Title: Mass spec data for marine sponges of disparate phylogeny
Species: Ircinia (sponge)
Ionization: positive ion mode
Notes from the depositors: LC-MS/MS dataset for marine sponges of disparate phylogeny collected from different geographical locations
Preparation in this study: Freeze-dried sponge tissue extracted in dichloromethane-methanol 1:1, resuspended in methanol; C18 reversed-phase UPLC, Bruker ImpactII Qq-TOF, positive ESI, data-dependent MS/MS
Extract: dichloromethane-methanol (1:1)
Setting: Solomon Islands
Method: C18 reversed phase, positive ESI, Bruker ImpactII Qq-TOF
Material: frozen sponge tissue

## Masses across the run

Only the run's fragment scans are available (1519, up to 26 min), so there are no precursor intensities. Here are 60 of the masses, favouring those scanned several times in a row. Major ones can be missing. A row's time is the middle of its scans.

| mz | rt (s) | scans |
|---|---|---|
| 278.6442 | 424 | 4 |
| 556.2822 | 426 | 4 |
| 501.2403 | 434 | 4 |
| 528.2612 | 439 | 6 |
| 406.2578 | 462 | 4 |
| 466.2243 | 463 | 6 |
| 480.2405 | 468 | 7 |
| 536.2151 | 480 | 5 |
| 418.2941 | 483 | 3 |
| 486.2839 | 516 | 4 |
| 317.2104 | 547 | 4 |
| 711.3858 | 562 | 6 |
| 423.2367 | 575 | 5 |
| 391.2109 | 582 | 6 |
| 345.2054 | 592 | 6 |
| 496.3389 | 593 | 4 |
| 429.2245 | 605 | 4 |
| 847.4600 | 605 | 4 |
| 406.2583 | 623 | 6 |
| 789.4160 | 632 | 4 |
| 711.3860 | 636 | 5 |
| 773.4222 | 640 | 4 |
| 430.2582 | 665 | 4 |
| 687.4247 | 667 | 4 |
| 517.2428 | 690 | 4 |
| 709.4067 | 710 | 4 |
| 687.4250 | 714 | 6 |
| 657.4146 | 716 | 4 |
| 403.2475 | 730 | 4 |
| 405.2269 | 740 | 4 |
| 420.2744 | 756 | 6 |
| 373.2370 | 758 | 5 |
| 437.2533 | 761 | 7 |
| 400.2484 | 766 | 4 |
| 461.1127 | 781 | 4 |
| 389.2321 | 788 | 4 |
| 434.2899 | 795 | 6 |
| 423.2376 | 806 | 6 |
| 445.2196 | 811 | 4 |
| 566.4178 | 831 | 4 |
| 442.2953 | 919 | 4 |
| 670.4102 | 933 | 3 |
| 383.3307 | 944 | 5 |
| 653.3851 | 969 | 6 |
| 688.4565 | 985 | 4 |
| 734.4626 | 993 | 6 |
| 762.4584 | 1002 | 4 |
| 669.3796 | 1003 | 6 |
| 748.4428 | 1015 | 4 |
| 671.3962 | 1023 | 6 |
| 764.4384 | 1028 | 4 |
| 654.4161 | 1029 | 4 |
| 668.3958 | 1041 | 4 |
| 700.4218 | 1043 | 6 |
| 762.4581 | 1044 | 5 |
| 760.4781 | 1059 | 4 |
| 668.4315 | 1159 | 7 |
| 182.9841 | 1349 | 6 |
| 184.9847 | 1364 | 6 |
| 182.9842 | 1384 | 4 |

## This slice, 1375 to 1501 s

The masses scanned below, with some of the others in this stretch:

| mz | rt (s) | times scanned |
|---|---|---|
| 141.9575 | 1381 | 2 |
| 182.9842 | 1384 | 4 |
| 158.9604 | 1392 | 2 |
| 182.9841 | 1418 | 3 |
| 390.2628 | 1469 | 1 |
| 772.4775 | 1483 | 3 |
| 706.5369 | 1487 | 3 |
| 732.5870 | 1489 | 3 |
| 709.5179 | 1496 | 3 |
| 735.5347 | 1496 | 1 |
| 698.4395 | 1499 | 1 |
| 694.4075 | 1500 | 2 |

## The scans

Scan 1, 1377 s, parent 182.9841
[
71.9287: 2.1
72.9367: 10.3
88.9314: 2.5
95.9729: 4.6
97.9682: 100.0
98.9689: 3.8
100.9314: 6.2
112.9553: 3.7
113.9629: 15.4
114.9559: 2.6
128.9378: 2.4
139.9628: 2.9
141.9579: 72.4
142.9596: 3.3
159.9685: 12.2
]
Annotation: Likely inorganic or metal-containing ion. (p = 0.80)

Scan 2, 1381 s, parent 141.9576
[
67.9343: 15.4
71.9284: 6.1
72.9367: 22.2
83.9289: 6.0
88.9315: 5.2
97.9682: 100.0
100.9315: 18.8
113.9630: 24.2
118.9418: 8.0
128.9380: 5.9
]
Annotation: Losses from the precursor: CO to 113.9630, CO2 to 97.9682.

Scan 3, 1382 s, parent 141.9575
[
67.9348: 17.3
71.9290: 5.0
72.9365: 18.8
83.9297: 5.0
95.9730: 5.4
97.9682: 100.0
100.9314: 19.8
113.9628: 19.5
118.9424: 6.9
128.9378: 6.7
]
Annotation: Losses from the precursor: CO to 113.9628, CO2 to 97.9682.

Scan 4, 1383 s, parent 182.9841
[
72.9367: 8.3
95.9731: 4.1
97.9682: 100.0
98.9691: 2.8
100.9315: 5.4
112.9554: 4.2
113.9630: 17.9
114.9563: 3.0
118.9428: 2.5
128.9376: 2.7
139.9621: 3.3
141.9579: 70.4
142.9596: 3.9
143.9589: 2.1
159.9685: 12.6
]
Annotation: Likely inorganic or metal-containing ion. (p = 0.80)

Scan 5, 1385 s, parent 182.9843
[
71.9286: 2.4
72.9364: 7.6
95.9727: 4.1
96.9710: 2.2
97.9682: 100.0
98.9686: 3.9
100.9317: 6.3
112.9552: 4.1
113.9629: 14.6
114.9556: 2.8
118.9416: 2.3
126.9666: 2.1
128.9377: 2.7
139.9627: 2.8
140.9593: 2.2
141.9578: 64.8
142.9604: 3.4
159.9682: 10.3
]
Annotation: Likely inorganic or metal-containing ion. (p = 0.80)

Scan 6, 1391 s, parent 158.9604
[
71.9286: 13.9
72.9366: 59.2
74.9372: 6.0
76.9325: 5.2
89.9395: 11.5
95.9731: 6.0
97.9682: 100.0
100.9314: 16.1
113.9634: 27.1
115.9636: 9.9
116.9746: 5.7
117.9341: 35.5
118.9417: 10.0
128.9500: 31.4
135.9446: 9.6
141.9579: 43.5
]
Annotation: Probably not a sample metabolite as such: iron adduct ion, FeC3H5NO3+. (p = 0.80)

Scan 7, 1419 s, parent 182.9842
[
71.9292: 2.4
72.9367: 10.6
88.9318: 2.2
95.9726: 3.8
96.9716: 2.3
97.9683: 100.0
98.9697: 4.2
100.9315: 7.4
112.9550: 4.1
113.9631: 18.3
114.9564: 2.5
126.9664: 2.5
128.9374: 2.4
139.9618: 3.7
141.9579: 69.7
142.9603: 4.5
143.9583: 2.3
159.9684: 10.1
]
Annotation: Likely inorganic or metal-containing ion. (p = 0.80)

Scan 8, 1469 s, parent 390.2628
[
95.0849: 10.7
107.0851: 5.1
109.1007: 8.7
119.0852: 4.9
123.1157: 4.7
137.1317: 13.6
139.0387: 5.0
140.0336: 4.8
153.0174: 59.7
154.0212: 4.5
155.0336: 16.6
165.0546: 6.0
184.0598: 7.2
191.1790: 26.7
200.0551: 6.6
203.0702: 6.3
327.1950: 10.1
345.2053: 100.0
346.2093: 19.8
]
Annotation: Best ion formula, uncertain: C23H36NO4+. (p = 0.74).
Assigned peaks: 345.2053 C21H29O4+ (C2H7N lost); 327.1950 C21H27O3+; 203.0702 C12H11O3+ (C11H25NO lost); 191.1790 C14H23+ (C9H13NO4 lost); 184.0598 C8H10NO4+; 165.0546 C9H9O3+; 155.0336 C7H7O4+; 153.0174 C7H5O4+; 140.0336 C6H6NO3+; 139.0387 C7H7O3+; 123.1157 C9H15+; 119.0852 C9H11+; 109.1007 C8H13+; 107.0851 C8H11+; 95.0849 C7H11+

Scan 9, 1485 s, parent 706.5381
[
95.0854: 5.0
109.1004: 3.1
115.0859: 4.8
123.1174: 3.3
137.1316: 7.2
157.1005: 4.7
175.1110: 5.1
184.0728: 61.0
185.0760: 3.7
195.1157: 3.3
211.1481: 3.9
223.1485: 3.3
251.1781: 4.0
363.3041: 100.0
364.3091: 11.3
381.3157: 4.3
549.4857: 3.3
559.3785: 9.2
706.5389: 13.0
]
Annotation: Fragments are those of a phosphatidylcholine. Mass fits PC 30:0, C38H76NO8P, as [M+H]+.
Assigned peaks: 706.5389 C38H77NO8P+ (precursor); 381.3157 C27H41O+; 184.0728 C5H15NO4P+; 175.1110 C12H15O+; 157.1005 C12H13+; 95.0854 C7H11+

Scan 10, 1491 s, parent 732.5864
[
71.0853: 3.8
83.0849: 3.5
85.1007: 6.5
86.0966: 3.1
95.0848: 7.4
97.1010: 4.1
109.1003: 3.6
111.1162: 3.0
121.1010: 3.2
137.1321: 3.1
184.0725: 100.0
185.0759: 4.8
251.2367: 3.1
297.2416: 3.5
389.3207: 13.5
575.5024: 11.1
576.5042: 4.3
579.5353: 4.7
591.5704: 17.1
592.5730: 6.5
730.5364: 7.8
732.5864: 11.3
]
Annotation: Best ion formula, uncertain: C41H83NO7P+. (p = 0.75). Likely class: Glycerophospholipids.
Assigned peaks: 732.5864 C41H83NO7P+ (precursor); 591.5704 C39H75O3+ (C2H8NO4P lost); 579.5353 C37H71O4+ (C4H12NO3P lost); 389.3207 C29H41+; 184.0725 C5H15NO4P+; 97.1010 C7H13+; 95.0848 C7H11+; 85.1007 C6H13+

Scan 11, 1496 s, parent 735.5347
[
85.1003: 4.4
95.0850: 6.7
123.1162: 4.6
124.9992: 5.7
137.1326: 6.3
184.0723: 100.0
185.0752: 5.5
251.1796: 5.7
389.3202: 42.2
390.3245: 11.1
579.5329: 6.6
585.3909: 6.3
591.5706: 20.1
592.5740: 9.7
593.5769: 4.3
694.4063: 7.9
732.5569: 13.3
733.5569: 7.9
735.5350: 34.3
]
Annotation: Low-mass fragments fit 95.0850 C7H11+.

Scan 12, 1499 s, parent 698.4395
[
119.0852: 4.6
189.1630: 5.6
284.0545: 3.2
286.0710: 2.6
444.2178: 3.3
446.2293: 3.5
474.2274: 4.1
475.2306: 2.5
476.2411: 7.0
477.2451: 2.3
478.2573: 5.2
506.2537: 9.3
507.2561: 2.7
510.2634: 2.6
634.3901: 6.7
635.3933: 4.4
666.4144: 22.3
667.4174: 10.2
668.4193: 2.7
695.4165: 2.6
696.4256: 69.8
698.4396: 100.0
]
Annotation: Losses from the precursor: CH4O to 666.4144. Low-mass fragments fit 119.0852 C9H11+.

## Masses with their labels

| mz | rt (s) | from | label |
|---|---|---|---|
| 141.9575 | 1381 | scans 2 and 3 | unlabelled |
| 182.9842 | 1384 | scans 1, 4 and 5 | probably an inorganic or metal-containing ion |
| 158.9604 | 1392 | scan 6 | probably an iron adduct ion |
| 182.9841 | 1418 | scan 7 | probably an inorganic or metal-containing ion |
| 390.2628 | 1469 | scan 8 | tentatively C23H36NO4+ |
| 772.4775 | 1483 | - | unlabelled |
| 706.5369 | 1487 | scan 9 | PC 30:0, C38H76NO8P [M+H]+ |
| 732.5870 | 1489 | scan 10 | tentatively C41H83NO7P+ |
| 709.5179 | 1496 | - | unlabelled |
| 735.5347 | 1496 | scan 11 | unlabelled |
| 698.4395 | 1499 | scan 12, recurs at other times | unlabelled (perhaps background, or a peak's tail) |
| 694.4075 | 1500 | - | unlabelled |